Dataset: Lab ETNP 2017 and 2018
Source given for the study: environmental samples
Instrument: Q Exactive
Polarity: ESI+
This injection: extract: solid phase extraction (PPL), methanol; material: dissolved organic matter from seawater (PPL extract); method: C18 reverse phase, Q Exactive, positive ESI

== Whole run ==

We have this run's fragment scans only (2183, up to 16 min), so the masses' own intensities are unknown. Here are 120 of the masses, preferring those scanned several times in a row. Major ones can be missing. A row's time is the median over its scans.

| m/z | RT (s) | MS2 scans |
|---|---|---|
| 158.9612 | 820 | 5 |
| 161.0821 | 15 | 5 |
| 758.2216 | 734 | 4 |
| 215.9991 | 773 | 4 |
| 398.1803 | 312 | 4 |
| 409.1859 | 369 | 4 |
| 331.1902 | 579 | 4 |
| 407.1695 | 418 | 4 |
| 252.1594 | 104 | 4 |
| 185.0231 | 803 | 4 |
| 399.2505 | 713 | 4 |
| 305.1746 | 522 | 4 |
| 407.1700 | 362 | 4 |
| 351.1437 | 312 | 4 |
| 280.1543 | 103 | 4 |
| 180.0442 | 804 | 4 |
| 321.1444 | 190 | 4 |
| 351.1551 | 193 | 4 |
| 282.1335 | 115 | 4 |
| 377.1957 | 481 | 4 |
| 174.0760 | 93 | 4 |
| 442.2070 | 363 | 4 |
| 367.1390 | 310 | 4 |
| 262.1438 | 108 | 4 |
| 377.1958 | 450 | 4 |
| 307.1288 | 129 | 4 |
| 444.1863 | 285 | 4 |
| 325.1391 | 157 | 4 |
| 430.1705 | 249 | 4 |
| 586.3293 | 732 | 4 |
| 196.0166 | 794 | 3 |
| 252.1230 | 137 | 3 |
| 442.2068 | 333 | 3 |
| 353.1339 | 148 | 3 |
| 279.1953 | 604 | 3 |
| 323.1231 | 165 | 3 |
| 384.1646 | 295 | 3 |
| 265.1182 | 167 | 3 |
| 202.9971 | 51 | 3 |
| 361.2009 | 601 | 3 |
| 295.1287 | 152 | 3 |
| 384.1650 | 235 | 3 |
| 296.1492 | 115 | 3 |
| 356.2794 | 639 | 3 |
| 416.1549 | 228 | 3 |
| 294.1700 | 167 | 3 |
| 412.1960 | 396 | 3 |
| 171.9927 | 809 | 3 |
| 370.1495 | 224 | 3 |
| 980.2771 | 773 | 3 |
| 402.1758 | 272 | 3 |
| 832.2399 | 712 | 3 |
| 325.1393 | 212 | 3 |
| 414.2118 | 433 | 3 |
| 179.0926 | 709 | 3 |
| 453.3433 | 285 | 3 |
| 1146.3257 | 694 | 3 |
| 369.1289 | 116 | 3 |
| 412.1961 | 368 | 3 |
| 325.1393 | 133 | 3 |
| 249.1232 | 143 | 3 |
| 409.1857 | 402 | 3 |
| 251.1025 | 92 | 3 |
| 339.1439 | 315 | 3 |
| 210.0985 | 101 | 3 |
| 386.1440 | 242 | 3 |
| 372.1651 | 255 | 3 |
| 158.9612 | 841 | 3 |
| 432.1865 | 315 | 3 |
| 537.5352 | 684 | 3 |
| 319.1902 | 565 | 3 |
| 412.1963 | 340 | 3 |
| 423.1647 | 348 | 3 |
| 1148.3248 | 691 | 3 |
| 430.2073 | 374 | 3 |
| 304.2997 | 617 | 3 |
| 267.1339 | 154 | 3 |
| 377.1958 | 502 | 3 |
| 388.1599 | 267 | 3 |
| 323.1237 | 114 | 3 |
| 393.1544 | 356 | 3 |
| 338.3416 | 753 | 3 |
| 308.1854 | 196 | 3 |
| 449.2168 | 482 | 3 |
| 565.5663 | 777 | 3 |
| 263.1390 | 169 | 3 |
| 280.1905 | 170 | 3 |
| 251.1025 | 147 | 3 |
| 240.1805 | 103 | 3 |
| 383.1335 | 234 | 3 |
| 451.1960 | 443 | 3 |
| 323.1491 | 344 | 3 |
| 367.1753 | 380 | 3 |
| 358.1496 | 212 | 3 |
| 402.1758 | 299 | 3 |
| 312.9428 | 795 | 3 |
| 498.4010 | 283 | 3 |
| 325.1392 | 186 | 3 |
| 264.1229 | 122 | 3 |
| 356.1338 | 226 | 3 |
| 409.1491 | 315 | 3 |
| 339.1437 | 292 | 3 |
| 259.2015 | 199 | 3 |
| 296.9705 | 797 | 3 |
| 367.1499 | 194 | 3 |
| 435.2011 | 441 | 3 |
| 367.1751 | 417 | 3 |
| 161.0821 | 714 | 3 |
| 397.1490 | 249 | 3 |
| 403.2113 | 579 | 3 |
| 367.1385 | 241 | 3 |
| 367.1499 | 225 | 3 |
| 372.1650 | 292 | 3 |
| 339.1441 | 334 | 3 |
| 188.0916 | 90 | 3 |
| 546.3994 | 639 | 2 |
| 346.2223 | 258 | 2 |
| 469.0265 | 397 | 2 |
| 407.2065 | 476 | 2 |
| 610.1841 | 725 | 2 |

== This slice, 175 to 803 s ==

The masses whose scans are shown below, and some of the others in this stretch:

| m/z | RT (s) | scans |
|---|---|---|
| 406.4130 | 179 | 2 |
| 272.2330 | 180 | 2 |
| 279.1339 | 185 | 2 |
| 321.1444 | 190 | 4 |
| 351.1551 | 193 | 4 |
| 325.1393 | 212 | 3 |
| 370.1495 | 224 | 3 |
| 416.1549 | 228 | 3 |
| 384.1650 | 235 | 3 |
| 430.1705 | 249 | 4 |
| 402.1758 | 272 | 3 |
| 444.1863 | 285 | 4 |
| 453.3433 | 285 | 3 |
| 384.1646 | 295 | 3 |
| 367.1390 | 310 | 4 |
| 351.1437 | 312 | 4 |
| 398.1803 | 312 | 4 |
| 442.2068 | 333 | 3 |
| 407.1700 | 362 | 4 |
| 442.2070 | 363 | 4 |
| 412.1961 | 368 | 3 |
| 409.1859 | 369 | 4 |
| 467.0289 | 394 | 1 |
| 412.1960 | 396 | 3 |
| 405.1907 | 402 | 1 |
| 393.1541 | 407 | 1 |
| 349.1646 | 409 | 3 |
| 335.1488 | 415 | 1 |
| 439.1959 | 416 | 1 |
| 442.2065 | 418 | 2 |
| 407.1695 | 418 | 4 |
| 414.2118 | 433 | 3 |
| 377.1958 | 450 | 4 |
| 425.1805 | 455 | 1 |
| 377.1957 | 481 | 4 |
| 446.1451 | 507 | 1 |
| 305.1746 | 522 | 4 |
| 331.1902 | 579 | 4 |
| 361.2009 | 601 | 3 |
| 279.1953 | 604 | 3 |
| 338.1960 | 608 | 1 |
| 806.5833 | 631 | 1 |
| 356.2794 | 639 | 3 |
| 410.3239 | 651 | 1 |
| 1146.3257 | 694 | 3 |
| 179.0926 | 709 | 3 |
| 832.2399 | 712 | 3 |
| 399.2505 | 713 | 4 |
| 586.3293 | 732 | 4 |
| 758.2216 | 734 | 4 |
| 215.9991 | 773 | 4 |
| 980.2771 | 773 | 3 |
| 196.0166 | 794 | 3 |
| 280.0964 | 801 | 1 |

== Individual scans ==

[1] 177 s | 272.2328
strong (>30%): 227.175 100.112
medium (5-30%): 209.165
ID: Tentative formulas, best first: C14H30N3O2+, score 0.79. The first would be C14H29N3O2 as [M+H]+. Assuming C14H30N3O2+: fragments: 227.175 C12H23N2O2+, 209.165 C12H21N2O+, 100.112 C6H14N+. Neutral losses: C2H7N to 227.175.

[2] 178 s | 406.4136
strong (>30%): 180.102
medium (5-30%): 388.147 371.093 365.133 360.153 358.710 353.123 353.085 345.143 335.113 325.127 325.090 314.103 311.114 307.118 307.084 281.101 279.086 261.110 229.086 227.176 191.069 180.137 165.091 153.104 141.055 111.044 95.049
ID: Fragments with one fitting formula: 141.055 C7H9O3+, 111.044 C6H7O2+, 95.049 C6H7O+.

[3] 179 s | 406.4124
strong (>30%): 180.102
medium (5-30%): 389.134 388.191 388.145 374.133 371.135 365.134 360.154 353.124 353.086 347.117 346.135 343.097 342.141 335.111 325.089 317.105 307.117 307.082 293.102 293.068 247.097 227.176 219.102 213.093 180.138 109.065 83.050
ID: Fragments with one fitting formula: 109.065 C7H9O+, 83.050 C5H7O+.

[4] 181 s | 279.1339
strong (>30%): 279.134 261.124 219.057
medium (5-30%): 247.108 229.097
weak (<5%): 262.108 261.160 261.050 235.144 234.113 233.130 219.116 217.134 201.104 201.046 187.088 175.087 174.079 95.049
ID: Ion formula probably C14H19N2O4+. This scan alone may not settle the call.

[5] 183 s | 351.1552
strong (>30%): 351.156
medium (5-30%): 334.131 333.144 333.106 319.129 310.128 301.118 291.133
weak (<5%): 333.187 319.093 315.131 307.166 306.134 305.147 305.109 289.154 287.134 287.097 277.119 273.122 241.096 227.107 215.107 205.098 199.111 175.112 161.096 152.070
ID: Ion formula probably C17H23N2O6+.
Peak assignments: 152.070 = C8H10NO2+; 161.096 = C11H13O+; 175.112 = C12H15O+; 199.111 = C14H15O+; 205.098 = C11H13N2O2+; 215.107 = C14H15O2+; 227.107 = C15H15O2+; 241.096 = C14H13N2O2+; 277.119 = C14H17N2O4+ (C3H6O2 lost); 289.154 = C16H21N2O3+ (CH2O3 lost); 291.133 = C15H19N2O4+ (C2H4O2 lost); 301.118 = C16H17N2O4+; 306.134 = C16H20NO5+ (CH3NO lost); 307.166 = C16H23N2O4+ (CO2 lost); 310.128 = C15H20NO6+ (C2H3N lost); 319.129 = C16H19N2O5+ (CH4O lost); 333.144 = C17H21N2O5+ (H2O lost); 351.156 = C17H23N2O6+ precursor

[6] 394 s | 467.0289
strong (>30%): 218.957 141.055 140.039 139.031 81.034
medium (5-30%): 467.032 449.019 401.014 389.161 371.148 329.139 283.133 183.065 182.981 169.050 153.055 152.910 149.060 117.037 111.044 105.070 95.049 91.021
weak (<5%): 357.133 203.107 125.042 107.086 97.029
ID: Neutral losses: H2O to 449.019. Fragments with one fitting formula: 169.050 C8H9O4+, 153.055 C8H9O3+, 141.055 C7H9O3+, 111.044 C6H7O2+, 105.070 C8H9+, 95.049 C6H7O+, 81.034 C5H5O+.

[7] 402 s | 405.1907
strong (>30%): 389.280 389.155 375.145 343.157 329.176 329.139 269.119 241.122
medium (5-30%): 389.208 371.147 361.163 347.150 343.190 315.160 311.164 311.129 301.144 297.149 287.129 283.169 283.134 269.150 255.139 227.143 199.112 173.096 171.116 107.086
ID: Ion formula probably C22H29O7+.
Peak assignments: 107.086 = C8H11+; 171.116 = C13H15+; 173.096 = C12H13O+; 199.112 = C14H15O+; 227.143 = C16H19O+; 241.122 = C16H17O2+; 283.134 = C18H19O3+; 283.169 = C19H23O2+; 287.129 = C17H19O4+; 297.149 = C19H21O3+; 301.144 = C18H21O4+; 311.164 = C20H23O3+ (C2H6O4 lost); 315.160 = C19H23O4+ (C3H6O3 lost); 329.139 = C19H21O5+ (C3H8O2 lost); 343.190 = C21H27O4+ (CH2O3 lost); 347.150 = C19H23O6+ (C3H6O lost)

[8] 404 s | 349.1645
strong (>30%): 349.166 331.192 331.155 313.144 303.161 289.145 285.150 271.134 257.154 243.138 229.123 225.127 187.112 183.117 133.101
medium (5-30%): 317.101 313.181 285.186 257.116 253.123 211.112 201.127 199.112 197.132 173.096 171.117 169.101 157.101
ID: Composition C19H25O6+; not identified further.
Peak assignments: 133.101 = C10H13+; 157.101 = C12H13+; 169.101 = C13H13+; 171.117 = C13H15+; 173.096 = C12H13O+; 183.117 = C14H15+; 187.112 = C13H15O+; 197.132 = C15H17+; 199.112 = C14H15O+; 201.127 = C14H17O+; 211.112 = C15H15O+; 225.127 = C16H17O+; 229.123 = C15H17O2+; 243.138 = C16H19O2+; 253.123 = C17H17O2+; 257.154 = C17H21O2+ (C2H4O4 lost); 313.144 = C19H21O4+ (2 H2O lost); 349.166 = C19H25O6+ precursor

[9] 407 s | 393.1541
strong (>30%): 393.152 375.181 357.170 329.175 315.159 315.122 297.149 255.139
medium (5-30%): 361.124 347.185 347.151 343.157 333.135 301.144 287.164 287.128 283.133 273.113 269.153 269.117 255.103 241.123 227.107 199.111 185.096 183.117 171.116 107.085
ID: Ion C20H25O8+, likely [M+H]+ of C20H24O8; structure open.
Peak assignments: 107.085 = C8H11+; 171.116 = C13H15+; 183.117 = C14H15+; 185.096 = C13H13O+; 199.111 = C14H15O+; 227.107 = C15H15O2+; 241.123 = C16H17O2+; 255.139 = C17H19O2+; 269.117 = C17H17O3+; 283.133 = C18H19O3+; 287.128 = C17H19O4+; 287.164 = C18H23O3+; 297.149 = C19H21O3+ (CH4O5 lost); 301.144 = C18H21O4+ (C2H4O4 lost); 315.122 = C18H19O5+ (C2H6O3 lost); 315.159 = C19H23O4+ (CH2O4 lost); 393.152 = C20H25O8+ precursor

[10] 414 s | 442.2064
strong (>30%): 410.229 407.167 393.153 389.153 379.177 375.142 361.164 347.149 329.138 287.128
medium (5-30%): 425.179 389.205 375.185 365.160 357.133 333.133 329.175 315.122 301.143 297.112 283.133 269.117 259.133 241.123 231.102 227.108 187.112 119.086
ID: Composition C21H32NO9+; not identified further.
Peak assignments: 119.086 = C9H11+; 187.112 = C13H15O+; 231.102 = C14H15O3+; 241.123 = C16H17O2+; 259.133 = C16H19O3+; 283.133 = C18H19O3+; 297.112 = C18H17O4+; 301.143 = C18H21O4+; 315.122 = C18H19O5+; 329.138 = C19H21O5+; 329.175 = C20H25O4+; 333.133 = C18H21O6+; 347.149 = C19H23O6+; 357.133 = C20H21O6+; 361.164 = C20H25O6+; 365.160 = C19H25O7+ (C2H7NO2 lost); 389.205 = C18H31NO8+•

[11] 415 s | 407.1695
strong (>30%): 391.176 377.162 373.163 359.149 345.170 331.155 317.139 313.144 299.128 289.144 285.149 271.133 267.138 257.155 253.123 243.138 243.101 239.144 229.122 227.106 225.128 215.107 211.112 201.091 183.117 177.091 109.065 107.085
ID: Ion formula probably C21H27O8+.
Peak assignments: 107.085 = C8H11+; 109.065 = C7H9O+; 177.091 = C11H13O2+; 183.117 = C14H15+; 201.091 = C13H13O2+; 211.112 = C15H15O+; 215.107 = C14H15O2+; 225.128 = C16H17O+; 227.106 = C15H15O2+; 229.122 = C15H17O2+; 239.144 = C17H19O+; 243.101 = C15H15O3+; 243.138 = C16H19O2+; 253.123 = C17H17O2+; 257.155 = C17H21O2+; 267.138 = C18H19O2+; 271.133 = C17H19O3+; 285.149 = C18H21O3+; 289.144 = C17H21O4+; 299.128 = C18H19O4+; 313.144 = C19H21O4+ (C2H6O4 lost); 317.139 = C18H21O5+ (C3H6O3 lost); 331.155 = C19H23O5+ (C2H4O3 lost); 345.170 = C20H25O5+ (CH2O3 lost); 359.149 = C20H23O6+ (CH4O2 lost)

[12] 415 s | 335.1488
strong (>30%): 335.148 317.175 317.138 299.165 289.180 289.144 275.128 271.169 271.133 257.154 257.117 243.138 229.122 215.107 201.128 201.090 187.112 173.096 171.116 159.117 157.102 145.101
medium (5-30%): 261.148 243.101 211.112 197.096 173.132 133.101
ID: Ion C18H23O6+, likely [M+H]+ of C18H22O6; structure open.
Peak assignments: 133.101 = C10H13+; 145.101 = C11H13+; 157.102 = C12H13+; 159.117 = C12H15+; 171.116 = C13H15+; 173.096 = C12H13O+; 173.132 = C13H17+; 187.112 = C13H15O+; 197.096 = C14H13O+; 201.090 = C13H13O2+; 201.128 = C14H17O+; 211.112 = C15H15O+; 215.107 = C14H15O2+; 229.122 = C15H17O2+; 243.101 = C15H15O3+ (C3H8O3 lost); 243.138 = C16H19O2+ (C2H4O4 lost); 257.117 = C16H17O3+ (C2H6O3 lost); 257.154 = C17H21O2+ (CH2O4 lost); 261.148 = C16H21O3+ (C2H2O3 lost); 271.133 = C17H19O3+ (CH2O2 + H2O lost); 275.128 = C16H19O4+ (C2H4O2 lost); 289.144 = C17H21O4+ (CH2O2 lost); 317.138 = C18H21O5+ (H2O lost); 335.148 = C18H23O6+ precursor

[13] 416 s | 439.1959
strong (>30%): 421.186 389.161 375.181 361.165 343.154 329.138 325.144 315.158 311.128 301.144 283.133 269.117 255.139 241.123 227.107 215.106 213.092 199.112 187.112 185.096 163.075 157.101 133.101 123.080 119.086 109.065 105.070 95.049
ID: Ion C22H31O9+, likely [M+H]+ of C22H30O9; structure open.
Peak assignments: 95.049 = C6H7O+; 105.070 = C8H9+; 109.065 = C7H9O+; 119.086 = C9H11+; 123.080 = C8H11O+; 133.101 = C10H13+; 157.101 = C12H13+; 163.075 = C10H11O2+; 185.096 = C13H13O+; 187.112 = C13H15O+; 199.112 = C14H15O+; 215.106 = C14H15O2+; 227.107 = C15H15O2+; 241.123 = C16H17O2+; 255.139 = C17H19O2+; 301.144 = C18H21O4+; 311.128 = C19H19O4+; 315.158 = C19H23O4+; 325.144 = C20H21O4+; 329.138 = C19H21O5+; 343.154 = C20H23O5+; 361.165 = C20H25O6+ (C2H6O3 lost); 375.181 = C21H27O6+ (CH2O2 + H2O lost); 389.161 = C21H25O7+; 421.186 = C22H29O8+ (H2O lost)

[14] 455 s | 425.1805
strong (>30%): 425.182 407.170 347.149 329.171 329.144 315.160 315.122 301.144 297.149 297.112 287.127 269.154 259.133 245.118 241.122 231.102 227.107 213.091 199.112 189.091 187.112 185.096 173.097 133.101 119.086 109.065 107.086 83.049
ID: Composition C21H29O9+; not identified further.
Peak assignments: 83.049 = C5H7O+; 107.086 = C8H11+; 109.065 = C7H9O+; 119.086 = C9H11+; 133.101 = C10H13+; 173.097 = C12H13O+; 185.096 = C13H13O+; 187.112 = C13H15O+; 189.091 = C12H13O2+; 199.112 = C14H15O+; 213.091 = C14H13O2+; 227.107 = C15H15O2+; 231.102 = C14H15O3+; 241.122 = C16H17O2+; 245.118 = C15H17O3+; 259.133 = C16H19O3+; 269.154 = C18H21O2+; 287.127 = C17H19O4+; 297.112 = C18H17O4+; 297.149 = C19H21O3+; 301.144 = C18H21O4+; 315.122 = C18H19O5+; 315.160 = C19H23O4+; 347.149 = C19H23O6+ (C2H6O3 lost); 407.170 = C21H27O8+ (H2O lost); 425.182 = C21H29O9+ precursor

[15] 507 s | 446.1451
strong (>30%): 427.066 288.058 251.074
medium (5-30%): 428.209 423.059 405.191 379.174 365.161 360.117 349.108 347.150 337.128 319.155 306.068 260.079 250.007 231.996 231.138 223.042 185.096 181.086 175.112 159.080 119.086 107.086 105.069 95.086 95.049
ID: Fragments with one fitting formula: 119.086 C9H11+, 107.086 C8H11+, 105.069 C8H9+, 95.086 C7H11+, 95.049 C6H7O+.

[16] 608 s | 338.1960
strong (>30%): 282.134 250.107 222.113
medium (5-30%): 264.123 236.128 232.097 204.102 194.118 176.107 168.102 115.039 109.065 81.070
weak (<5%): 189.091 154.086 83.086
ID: Ion C18H28NO5+, likely [M+H]+ of C18H27NO5; structure open.
Peak assignments: 81.070 = C6H9+; 109.065 = C7H9O+; 115.039 = C5H7O3+; 168.102 = C9H14NO2+; 176.107 = C11H14NO+; 194.118 = C11H16NO2+; 204.102 = C12H14NO2+; 222.113 = C12H16NO3+; 236.128 = C13H18NO3+; 250.107 = C13H16NO4+ (C5H12O lost); 264.123 = C14H18NO4+ (C4H10O lost); 282.134 = C14H20NO5+ (C4H8 lost)

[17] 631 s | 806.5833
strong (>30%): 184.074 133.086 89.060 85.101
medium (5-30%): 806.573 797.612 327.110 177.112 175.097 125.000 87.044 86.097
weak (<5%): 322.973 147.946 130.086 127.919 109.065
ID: Fragments with one fitting formula: 133.086 C6H13O3+, 89.060 C4H9O2+, 87.044 C4H7O2+, 86.097 C5H12N+, 85.101 C6H13+.

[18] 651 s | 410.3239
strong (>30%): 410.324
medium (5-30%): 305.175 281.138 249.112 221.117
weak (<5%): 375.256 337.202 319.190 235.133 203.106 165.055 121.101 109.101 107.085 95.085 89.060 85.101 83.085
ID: Ion formula probably C22H45NNaO4+. This ion alone may not settle the call.

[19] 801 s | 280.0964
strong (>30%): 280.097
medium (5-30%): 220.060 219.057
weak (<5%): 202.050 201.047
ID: Reads as calcium adduct ion (CaC11H18N3O3+).

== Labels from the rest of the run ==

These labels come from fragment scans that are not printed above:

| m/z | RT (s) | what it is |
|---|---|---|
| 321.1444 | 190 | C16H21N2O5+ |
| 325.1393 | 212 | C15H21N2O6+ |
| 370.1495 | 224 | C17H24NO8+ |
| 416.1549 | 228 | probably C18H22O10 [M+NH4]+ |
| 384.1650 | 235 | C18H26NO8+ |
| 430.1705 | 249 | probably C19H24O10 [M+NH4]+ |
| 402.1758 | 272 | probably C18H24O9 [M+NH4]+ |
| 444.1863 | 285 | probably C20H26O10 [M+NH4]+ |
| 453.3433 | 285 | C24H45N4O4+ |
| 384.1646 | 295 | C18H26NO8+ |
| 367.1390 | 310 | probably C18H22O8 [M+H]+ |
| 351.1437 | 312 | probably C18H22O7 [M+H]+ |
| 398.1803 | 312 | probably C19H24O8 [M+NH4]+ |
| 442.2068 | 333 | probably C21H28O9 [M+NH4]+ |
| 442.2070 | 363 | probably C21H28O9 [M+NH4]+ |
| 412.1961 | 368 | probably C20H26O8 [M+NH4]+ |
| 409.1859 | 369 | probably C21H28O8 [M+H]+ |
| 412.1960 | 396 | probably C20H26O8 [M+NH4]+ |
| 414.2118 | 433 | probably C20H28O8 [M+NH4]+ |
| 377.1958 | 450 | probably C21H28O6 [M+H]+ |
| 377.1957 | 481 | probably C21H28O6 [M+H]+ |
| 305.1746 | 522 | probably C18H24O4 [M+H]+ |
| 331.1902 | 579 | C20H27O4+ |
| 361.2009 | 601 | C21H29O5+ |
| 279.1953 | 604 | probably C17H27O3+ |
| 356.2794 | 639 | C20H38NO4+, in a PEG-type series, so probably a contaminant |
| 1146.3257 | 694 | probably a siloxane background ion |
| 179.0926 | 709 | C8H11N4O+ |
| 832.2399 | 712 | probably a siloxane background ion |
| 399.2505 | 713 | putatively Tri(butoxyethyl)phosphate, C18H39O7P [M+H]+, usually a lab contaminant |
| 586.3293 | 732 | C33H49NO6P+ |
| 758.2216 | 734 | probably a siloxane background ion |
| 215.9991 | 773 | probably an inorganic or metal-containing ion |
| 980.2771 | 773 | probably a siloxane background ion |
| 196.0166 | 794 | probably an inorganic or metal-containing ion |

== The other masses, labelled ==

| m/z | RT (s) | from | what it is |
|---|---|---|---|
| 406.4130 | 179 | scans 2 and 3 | no label |
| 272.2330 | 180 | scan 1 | no label |
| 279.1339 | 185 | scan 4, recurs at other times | tentatively C14H19N2O4+ (perhaps background, or a peak's tail) |
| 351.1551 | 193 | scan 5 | tentatively C17H23N2O6+ |
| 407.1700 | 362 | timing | probably [M+H-H2O]+ of the molecule that gives 442.2070 (C21H28O9) |
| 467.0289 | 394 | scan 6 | no label |
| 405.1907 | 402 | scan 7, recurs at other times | tentatively C22H29O7+ (perhaps background, or a peak's tail) |
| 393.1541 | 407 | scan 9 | probably C20H24O8 [M+H]+ |
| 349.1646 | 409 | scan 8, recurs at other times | C19H25O6+ (perhaps background, or a peak's tail) |
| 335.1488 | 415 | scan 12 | probably C18H22O6 [M+H]+ |
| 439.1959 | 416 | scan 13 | probably C22H30O9 [M+H]+ |
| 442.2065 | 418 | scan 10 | C21H32NO9+ |
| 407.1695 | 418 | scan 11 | tentatively C21H27O8+ |
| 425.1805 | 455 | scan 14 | C21H29O9+ |
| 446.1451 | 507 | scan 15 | no label |
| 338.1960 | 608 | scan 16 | probably C18H27NO5 [M+H]+ |
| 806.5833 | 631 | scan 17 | no label |
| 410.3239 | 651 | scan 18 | tentatively C22H45NNaO4+ |
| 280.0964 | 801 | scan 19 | probably a calcium adduct ion |

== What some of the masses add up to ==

- At 363 s, 2 masses probably come from one molecule, C21H28O9: 442.2070 [M+NH4]+ and 407.1700 [M+H-H2O]+.